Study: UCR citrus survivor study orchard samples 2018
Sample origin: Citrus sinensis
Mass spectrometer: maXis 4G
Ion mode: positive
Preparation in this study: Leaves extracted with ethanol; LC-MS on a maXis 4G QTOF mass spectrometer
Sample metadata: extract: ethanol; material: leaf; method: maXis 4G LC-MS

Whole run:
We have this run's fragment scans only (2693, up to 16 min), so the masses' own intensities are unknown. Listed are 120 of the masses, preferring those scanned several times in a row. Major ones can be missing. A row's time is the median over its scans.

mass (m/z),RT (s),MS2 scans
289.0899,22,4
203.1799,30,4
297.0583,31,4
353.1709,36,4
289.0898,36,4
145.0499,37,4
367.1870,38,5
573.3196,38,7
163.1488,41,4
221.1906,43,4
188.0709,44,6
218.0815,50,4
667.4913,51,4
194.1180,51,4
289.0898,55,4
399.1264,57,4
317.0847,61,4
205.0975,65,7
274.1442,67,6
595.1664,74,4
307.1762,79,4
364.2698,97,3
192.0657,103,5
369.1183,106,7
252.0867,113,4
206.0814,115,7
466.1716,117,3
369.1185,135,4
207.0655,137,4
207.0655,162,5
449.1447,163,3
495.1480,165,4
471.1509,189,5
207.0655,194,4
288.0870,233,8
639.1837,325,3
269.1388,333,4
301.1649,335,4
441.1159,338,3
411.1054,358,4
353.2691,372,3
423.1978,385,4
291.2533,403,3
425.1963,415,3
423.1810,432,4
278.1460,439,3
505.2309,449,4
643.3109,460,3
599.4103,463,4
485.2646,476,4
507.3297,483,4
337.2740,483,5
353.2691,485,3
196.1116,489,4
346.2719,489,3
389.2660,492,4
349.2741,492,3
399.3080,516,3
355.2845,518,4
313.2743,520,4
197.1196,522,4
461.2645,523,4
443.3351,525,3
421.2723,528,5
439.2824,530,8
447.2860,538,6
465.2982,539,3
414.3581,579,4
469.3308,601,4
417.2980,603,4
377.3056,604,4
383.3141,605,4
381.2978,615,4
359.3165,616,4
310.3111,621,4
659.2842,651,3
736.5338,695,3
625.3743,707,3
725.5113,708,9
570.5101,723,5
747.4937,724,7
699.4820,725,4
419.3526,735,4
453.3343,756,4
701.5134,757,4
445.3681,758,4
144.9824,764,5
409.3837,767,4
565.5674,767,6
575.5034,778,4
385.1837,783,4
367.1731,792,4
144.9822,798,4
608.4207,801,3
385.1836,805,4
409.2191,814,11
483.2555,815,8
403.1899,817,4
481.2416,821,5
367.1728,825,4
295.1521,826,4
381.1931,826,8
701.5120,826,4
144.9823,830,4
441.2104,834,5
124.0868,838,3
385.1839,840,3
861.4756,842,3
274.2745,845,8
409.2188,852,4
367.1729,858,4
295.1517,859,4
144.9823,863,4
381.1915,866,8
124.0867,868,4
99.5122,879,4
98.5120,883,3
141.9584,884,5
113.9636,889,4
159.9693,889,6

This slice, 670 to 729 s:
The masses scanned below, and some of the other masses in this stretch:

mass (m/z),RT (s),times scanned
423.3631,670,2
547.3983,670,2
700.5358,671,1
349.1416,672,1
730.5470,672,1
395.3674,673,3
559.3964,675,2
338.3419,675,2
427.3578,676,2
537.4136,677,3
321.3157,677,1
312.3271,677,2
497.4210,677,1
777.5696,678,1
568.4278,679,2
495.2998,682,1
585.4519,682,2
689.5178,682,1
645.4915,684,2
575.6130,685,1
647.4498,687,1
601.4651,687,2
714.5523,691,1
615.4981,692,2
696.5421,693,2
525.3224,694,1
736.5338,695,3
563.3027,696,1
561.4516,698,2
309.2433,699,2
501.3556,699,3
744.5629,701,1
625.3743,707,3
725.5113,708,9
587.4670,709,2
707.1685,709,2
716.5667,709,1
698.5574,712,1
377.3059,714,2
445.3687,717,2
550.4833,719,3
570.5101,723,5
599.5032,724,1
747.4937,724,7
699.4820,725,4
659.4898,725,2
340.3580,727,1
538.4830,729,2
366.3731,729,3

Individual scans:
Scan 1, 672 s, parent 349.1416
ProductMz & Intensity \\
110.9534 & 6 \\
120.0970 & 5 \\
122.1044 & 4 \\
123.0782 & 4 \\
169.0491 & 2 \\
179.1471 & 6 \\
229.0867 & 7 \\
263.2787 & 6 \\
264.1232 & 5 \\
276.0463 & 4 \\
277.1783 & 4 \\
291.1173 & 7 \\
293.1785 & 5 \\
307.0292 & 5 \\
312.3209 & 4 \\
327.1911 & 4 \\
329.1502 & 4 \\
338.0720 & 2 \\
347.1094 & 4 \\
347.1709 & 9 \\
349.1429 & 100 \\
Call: Composition C20H22NaO4+; not identified further. Another ion of the same compound would help confirm this.

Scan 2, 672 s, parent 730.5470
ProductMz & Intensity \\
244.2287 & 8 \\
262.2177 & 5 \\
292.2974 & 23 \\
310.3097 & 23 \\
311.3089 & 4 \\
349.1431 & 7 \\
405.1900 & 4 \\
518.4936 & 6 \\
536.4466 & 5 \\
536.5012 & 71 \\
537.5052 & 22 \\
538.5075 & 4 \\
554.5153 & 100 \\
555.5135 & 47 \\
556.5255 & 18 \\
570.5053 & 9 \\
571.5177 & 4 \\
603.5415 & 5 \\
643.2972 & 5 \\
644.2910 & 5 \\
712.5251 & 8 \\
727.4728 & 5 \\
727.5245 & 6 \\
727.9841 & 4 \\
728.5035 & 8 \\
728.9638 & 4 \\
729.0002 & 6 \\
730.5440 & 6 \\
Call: [M+H]+ of C40H75NO10; a weak lead is CCCCCCC=CCCCCCCCCCC(O)C(COC1OC(C(=O)O)C(O)C(O)C1O)NC(=O)C(O)CCCCCCCCCCCC or something close to it. Class: Sphingolipids.
Peaks: m/z 730.5440 C40H76NO10+ (precursor) | m/z 555.5135 C38H67O2+ | m/z 554.5153 C34H68NO4+ | m/z 518.4936 C34H64NO2+ | m/z 310.3097 C20H40NO+ | m/z 262.2177 C17H28NO+

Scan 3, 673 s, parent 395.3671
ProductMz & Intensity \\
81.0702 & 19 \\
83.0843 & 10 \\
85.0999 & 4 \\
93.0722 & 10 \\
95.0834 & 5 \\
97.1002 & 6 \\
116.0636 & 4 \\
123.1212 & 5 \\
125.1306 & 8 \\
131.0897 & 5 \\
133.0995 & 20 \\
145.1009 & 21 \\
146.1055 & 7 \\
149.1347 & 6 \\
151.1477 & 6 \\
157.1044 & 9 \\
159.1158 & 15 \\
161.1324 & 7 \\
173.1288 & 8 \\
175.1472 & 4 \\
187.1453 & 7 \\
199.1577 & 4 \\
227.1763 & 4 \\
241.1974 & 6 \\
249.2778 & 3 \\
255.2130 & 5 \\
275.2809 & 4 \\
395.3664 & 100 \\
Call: Composition C29H47+; not identified further. A better scan would help confirm this.

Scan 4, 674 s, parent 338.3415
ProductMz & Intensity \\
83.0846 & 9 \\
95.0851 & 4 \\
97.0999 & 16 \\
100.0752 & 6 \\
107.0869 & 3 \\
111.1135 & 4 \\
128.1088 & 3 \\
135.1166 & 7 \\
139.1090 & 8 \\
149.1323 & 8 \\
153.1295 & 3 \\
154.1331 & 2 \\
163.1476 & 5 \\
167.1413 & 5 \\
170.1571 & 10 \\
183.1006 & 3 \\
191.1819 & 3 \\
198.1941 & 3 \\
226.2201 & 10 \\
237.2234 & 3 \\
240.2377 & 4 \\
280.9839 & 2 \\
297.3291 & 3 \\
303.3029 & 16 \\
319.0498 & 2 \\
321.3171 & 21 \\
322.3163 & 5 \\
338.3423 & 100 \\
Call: Composition C22H44NO+; not identified further.

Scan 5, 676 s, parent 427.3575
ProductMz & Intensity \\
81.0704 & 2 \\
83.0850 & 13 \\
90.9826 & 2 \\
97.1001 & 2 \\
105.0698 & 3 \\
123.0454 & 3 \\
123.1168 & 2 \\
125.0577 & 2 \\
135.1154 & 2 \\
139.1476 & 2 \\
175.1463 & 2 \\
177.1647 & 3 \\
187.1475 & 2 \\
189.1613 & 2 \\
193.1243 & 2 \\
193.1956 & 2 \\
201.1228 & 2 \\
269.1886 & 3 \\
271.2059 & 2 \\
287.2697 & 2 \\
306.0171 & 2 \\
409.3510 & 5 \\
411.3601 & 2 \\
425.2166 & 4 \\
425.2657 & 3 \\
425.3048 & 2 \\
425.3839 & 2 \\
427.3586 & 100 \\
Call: Composition C29H47O2+; not identified further.

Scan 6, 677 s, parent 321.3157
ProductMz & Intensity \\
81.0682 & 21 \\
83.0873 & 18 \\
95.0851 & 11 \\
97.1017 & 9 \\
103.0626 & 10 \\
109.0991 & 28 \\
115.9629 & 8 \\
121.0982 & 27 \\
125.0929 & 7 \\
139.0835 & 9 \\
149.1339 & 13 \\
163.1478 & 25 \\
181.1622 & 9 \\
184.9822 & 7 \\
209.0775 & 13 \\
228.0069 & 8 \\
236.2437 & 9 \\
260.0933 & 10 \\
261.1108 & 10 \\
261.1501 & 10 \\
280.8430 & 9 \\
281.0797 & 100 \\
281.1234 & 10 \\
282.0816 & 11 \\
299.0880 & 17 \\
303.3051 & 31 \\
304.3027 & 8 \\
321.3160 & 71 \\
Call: Tentative composition C22H41O+. A better scan would help confirm this. Much of the strong signal is not assigned to this ion.

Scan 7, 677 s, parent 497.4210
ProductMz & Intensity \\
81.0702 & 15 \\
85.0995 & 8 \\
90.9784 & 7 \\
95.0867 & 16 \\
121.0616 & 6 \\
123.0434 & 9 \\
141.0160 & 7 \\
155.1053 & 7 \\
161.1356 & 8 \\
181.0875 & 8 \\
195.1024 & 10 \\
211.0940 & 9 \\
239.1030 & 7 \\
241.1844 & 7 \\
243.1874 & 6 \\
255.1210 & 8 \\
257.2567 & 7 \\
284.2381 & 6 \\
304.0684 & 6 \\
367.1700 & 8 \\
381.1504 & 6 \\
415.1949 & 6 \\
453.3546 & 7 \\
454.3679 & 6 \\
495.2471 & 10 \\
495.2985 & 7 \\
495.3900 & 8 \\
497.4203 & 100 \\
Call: Tentative composition C30H57O5+. Another ion of the same compound would help confirm this.

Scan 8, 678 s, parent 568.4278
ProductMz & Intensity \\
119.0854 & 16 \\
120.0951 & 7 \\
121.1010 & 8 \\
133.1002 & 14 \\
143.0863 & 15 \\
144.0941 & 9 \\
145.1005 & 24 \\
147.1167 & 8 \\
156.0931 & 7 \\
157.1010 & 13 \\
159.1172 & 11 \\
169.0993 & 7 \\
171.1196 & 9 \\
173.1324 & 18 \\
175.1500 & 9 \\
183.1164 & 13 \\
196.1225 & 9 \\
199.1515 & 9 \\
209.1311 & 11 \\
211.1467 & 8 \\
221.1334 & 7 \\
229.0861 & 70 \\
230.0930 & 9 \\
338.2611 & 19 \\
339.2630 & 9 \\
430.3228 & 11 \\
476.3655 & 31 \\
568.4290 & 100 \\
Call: Fragments with one fitting formula: 173.1324 C13H17+, 159.1172 C12H15+, 157.1010 C12H13+, 147.1167 C11H15+, 121.1010 C9H13+, 119.0854 C9H11+.

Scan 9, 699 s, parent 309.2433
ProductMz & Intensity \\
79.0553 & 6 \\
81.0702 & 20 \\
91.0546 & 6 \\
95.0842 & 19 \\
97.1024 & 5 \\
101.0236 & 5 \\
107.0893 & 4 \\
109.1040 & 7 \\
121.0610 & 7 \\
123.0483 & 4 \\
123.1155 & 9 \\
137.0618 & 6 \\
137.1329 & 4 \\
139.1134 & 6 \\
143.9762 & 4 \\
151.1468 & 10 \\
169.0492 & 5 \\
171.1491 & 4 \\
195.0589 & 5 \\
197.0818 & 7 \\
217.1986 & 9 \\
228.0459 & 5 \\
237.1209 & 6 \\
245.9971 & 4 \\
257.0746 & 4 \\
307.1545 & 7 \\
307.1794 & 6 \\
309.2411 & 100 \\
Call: Tentative composition C19H33O3+. May be an in-source fragment.

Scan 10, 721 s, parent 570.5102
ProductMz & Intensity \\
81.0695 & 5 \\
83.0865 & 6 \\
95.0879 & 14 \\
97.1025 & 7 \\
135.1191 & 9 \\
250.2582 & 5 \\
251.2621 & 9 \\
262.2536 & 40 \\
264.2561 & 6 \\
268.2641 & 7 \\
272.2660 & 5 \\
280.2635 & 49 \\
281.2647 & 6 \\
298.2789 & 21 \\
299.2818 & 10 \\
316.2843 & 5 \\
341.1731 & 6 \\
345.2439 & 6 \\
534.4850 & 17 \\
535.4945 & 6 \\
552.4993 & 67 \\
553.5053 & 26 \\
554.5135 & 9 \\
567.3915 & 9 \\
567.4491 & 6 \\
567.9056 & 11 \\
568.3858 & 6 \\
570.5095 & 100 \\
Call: Likely formula C34H67NO5 ([M+H]+, ion C34H68NO5+).
Peaks: m/z 570.5095 C34H68NO5+ (precursor) | m/z 552.4993 C34H66NO4+ | m/z 316.2843 C18H38NO3+ | m/z 280.2635 C18H34NO+ | m/z 268.2641 C17H34NO+ | m/z 262.2536 C18H32N+ | m/z 83.0865 C6H11+ | m/z 81.0695 C6H9+

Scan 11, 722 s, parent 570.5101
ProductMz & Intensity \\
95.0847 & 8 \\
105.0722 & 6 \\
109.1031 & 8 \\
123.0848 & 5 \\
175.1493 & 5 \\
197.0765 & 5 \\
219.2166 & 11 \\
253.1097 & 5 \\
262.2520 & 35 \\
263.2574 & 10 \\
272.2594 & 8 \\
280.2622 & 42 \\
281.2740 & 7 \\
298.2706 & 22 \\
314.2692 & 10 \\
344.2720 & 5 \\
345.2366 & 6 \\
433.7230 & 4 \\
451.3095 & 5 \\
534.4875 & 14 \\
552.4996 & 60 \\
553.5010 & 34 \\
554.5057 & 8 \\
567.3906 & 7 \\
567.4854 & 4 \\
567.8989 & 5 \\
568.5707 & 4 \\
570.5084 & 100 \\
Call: A weak lead: Cer 34:1;O4, C34H67NO5, [M+H]+.

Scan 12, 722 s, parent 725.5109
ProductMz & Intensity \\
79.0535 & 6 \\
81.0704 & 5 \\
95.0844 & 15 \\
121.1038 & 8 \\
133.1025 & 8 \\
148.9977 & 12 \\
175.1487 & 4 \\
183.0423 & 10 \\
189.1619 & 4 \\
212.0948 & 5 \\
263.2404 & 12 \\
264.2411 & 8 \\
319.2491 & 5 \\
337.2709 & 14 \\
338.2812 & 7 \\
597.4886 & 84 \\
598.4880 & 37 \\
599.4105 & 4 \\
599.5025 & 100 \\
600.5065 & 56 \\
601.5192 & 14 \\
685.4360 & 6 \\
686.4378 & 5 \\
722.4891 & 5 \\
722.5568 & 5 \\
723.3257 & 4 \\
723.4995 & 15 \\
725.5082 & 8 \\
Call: Likely formula C41H73O8P ([M+H]+, ion C41H74O8P+).
Peaks: m/z 725.5082 C41H74O8P+ (precursor) | m/z 601.5192 C39H69O4+ | m/z 599.5025 C39H67O4+ | m/z 597.4886 C39H65O4+ | m/z 319.2491 C17H35O5+ | m/z 183.0423 C5H12O5P+ | m/z 175.1487 C13H19+ | m/z 81.0704 C6H9+ | m/z 79.0535 C6H7+

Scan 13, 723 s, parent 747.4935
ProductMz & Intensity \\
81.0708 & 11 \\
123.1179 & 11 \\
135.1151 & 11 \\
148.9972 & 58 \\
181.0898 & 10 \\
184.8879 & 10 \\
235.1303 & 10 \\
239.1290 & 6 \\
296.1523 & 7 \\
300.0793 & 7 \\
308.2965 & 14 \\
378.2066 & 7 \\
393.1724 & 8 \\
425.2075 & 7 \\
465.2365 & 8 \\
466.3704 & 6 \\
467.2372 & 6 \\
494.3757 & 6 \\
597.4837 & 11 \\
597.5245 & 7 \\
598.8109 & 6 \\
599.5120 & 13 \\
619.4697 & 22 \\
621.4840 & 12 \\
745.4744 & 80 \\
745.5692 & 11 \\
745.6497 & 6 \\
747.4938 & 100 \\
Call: Tentative composition C41H73NaO8P+. Class: Glycerophospholipids.
Peaks: m/z 747.4938 C41H73NaO8P+ (precursor) | m/z 597.5245 C40H69O3+ | m/z 465.2365 C23H39NaO6P+ | m/z 235.1303 C12H20NaO3+ | m/z 148.9972 C2H7NaO4P+ | m/z 123.1179 C9H15+ | m/z 81.0708 C6H9+
Possible structures for C41H73O8P [M+Na]+ (probability): CCCCCC=CCC=CCC=CCC=CCCCC(=O)OC(COC(=O)CCCCCCCCCCCCCCC)COP(=O)(O)OCC, p=18% | CCC=CCC=CCC=CCC=CCCC(=O)OC(COC(=O)CCCCCCCCCCCCCCCCCCC)COP(=O)(O)OCC, p=5% | CCCCCC=CCC=CCC=CCCCCCCCCC(=O)OC(COC(=O)CCCCCCCC=CCCCCC)COP(=O)(O)OC, p=3% | not listed, p=74%

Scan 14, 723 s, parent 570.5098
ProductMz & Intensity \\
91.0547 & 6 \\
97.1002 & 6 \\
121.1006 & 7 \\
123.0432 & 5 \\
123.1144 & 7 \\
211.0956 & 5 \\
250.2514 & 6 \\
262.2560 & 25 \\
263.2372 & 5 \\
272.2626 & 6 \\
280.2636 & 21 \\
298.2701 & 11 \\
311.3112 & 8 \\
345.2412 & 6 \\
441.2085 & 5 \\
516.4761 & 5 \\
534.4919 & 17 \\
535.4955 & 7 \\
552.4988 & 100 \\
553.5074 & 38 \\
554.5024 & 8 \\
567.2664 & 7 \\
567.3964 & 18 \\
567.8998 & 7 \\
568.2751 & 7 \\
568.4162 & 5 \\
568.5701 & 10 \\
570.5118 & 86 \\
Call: Likely formula C34H67NO5 ([M+H]+, ion C34H68NO5+). A better scan would help confirm this.
Peaks: m/z 570.5118 C34H68NO5+ (precursor) | m/z 552.4988 C34H66NO4+ | m/z 516.4761 C34H62NO2+ | m/z 280.2636 C18H34NO+ | m/z 263.2372 C18H31O+ | m/z 123.0432 C7H7O2+ | m/z 121.1006 C9H13+ | m/z 97.1002 C7H13+ | m/z 91.0547 C7H7+

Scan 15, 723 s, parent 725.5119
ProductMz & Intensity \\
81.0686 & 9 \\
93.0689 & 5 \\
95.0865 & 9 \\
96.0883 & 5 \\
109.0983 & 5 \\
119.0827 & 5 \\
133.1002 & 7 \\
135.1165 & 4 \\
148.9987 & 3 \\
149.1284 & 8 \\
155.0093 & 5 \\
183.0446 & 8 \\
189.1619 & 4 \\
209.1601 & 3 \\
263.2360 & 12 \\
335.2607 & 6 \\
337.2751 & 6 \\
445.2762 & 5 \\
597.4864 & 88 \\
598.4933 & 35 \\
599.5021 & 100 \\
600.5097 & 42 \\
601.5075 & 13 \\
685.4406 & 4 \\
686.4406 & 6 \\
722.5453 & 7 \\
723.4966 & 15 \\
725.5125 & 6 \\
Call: Likely formula C41H73O8P ([M+H]+, ion C41H74O8P+).

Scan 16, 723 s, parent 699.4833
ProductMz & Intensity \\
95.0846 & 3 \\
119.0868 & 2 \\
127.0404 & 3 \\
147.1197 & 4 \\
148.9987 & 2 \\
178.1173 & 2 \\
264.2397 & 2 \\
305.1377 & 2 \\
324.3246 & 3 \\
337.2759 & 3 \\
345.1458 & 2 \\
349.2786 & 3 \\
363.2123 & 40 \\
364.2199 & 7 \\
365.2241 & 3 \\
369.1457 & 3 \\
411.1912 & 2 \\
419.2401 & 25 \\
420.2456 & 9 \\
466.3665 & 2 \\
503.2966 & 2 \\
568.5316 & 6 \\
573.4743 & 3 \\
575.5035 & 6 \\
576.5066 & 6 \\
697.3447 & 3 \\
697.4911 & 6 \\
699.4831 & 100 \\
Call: Tentative composition C40H68NaO8+. A better scan would help confirm this.
Peaks: m/z 699.4831 C40H68NaO8+ (precursor) | m/z 573.4743 C33H65O7+ | m/z 503.2966 C27H44NaO7+ | m/z 419.2401 C22H36NaO6+ | m/z 364.2199 C28H28+• | m/z 363.2123 C28H27+ | m/z 305.1377 C17H21O5+ | m/z 95.0846 C7H11+

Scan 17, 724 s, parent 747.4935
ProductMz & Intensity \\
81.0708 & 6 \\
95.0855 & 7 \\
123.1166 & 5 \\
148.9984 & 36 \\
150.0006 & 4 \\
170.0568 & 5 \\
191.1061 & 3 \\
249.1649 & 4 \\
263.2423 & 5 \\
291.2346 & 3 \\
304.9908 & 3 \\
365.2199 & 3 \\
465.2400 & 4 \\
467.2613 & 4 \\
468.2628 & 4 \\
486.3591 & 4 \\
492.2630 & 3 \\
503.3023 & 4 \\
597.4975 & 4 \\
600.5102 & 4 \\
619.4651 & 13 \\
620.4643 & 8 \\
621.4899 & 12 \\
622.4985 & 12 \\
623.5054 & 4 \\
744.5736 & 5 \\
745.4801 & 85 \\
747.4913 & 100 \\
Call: Tentative composition C41H73NaO8P+. A better scan would help confirm this.

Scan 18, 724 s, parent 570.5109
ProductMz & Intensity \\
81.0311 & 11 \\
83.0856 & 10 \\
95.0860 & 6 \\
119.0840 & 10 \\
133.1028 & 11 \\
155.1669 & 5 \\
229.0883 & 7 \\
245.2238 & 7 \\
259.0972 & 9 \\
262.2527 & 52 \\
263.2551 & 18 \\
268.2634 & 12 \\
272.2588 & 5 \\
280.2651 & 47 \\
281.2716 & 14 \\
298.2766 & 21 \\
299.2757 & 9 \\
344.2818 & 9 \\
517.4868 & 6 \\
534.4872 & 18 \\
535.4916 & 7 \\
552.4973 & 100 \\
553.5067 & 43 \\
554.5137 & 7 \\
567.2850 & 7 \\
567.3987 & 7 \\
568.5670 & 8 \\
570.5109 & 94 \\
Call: Likely formula C34H67NO5 ([M+H]+, ion C34H68NO5+).
Peaks: m/z 570.5109 C34H68NO5+ (precursor) | m/z 552.4973 C34H66NO4+ | m/z 534.4872 C34H64NO3+ | m/z 272.2588 C16H34NO2+ | m/z 268.2634 C17H34NO+ | m/z 262.2527 C18H32N+ | m/z 95.0860 C7H11+ | m/z 83.0856 C6H11+

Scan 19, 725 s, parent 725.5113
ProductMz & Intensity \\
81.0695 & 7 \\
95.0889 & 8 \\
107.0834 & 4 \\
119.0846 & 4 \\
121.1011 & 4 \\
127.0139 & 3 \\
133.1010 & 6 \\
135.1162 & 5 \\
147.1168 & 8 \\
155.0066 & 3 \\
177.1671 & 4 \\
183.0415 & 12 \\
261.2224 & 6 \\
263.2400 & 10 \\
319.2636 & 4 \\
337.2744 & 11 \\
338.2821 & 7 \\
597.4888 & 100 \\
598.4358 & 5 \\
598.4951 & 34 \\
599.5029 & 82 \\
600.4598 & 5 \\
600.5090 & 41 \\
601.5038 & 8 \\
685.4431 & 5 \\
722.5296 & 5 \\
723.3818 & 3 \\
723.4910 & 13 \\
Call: Likely formula C41H73O8P ([M+H]+, ion C41H74O8P+).
Peaks: m/z 599.5029 C39H67O4+ | m/z 597.4888 C39H65O4+ | m/z 337.2744 C21H37O3+ | m/z 261.2224 C18H29O+ | m/z 183.0415 C5H12O5P+ | m/z 147.1168 C11H15+ | m/z 135.1162 C10H15+ | m/z 133.1010 C10H13+ | m/z 81.0695 C6H9+

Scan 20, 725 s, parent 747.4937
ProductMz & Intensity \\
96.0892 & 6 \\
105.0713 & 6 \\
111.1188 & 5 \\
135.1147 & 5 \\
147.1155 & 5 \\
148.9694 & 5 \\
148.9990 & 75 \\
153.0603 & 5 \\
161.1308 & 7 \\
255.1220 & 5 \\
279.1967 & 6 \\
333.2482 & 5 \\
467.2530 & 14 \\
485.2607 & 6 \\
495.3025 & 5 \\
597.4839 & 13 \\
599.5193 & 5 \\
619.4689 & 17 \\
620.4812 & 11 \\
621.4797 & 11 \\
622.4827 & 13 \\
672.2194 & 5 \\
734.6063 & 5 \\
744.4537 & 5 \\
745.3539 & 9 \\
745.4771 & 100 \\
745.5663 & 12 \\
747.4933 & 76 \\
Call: Tentative composition C41H73NaO8P+. A better scan would help confirm this.

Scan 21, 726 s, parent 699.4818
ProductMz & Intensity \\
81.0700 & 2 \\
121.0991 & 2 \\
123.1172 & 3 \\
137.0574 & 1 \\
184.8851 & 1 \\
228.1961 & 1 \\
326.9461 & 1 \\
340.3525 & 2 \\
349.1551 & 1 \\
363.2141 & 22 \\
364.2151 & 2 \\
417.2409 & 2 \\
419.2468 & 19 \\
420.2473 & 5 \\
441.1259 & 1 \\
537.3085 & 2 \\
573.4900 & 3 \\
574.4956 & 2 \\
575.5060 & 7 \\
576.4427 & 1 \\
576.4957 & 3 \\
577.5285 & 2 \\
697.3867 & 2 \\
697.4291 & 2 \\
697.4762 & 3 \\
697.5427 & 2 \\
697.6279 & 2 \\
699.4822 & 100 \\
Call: Tentative composition C40H68NaO8+. A better scan would help confirm this.

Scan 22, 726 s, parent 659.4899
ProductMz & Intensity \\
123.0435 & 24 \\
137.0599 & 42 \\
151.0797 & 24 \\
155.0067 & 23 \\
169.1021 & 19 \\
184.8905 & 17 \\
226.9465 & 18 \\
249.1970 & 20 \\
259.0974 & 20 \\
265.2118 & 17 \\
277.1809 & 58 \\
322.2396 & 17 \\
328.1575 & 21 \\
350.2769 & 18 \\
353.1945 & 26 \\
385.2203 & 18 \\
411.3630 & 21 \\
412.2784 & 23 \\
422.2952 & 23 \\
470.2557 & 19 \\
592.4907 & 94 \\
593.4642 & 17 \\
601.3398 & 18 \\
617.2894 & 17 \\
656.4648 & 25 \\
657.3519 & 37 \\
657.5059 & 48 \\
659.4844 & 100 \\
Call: No annotation.

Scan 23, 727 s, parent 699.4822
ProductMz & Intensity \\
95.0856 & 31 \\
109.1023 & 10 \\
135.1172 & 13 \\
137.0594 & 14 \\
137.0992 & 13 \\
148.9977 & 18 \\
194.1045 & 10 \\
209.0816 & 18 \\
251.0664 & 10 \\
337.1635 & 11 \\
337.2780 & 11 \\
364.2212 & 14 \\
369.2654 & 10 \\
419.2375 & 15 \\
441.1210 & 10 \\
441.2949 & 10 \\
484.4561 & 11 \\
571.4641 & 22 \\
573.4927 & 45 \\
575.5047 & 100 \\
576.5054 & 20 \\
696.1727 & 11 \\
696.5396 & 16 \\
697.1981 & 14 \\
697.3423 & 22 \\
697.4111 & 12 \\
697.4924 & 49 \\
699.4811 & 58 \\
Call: Tentative composition C40H68NaO8+.

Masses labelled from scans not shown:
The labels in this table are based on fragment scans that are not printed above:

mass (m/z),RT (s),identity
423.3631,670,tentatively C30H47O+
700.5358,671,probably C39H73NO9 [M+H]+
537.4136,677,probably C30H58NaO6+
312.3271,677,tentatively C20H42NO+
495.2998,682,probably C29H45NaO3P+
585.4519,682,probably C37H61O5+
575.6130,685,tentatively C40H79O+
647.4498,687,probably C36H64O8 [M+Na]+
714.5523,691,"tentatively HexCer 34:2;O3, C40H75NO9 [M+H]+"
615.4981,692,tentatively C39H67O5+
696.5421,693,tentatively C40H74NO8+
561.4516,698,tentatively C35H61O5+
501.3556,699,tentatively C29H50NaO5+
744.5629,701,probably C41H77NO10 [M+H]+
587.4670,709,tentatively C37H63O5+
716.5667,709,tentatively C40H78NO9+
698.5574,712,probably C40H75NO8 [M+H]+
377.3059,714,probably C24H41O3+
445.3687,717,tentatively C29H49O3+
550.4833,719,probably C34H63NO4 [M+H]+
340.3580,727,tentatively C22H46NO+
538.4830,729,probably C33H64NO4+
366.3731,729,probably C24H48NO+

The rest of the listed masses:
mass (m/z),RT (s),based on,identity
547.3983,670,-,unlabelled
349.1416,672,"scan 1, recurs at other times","probably C20H22NaO4+ (perhaps background, or a peak's tail)"
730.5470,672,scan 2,"tentatively CCCCCCC=CCCCCCCCCCC(O)C(COC1OC(C(=O)O)C(O)C(O)C1O)NC(=O)C(O)CCCCCCCCCCCC or an isomer, C40H75NO10 [M+H]+"
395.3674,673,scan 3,probably C29H47+
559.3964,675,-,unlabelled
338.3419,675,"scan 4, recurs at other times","probably C22H44NO+ (perhaps background, or a peak's tail)"
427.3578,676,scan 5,probably C29H47O2+
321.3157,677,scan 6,tentatively C22H41O+ (the spectrum may be mixed)
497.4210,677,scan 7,tentatively C30H57O5+
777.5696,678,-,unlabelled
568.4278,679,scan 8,unlabelled
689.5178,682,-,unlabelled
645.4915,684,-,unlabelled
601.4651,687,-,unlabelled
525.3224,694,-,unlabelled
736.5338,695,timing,probably [M+Na]+ of the molecule that gives 714.5523 (tentatively HexCer 34:2;O3)
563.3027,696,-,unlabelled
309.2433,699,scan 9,tentatively C19H33O3+
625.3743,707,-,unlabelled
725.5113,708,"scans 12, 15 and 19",probably C41H73O8P [M+H]+
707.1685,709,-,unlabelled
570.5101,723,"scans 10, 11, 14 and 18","tentatively Cer 34:1;O4, C34H67NO5 [M+H]+"
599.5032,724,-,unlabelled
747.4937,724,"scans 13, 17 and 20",tentatively C41H73NaO8P+
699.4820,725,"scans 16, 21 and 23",tentatively C40H68NaO8+
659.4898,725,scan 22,unlabelled

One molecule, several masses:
- At 691 s, 2 masses probably come from one molecule, tentatively HexCer 34:2;O3 (C40H75NO9): 714.5523 [M+H]+ and 736.5338 [M+Na]+.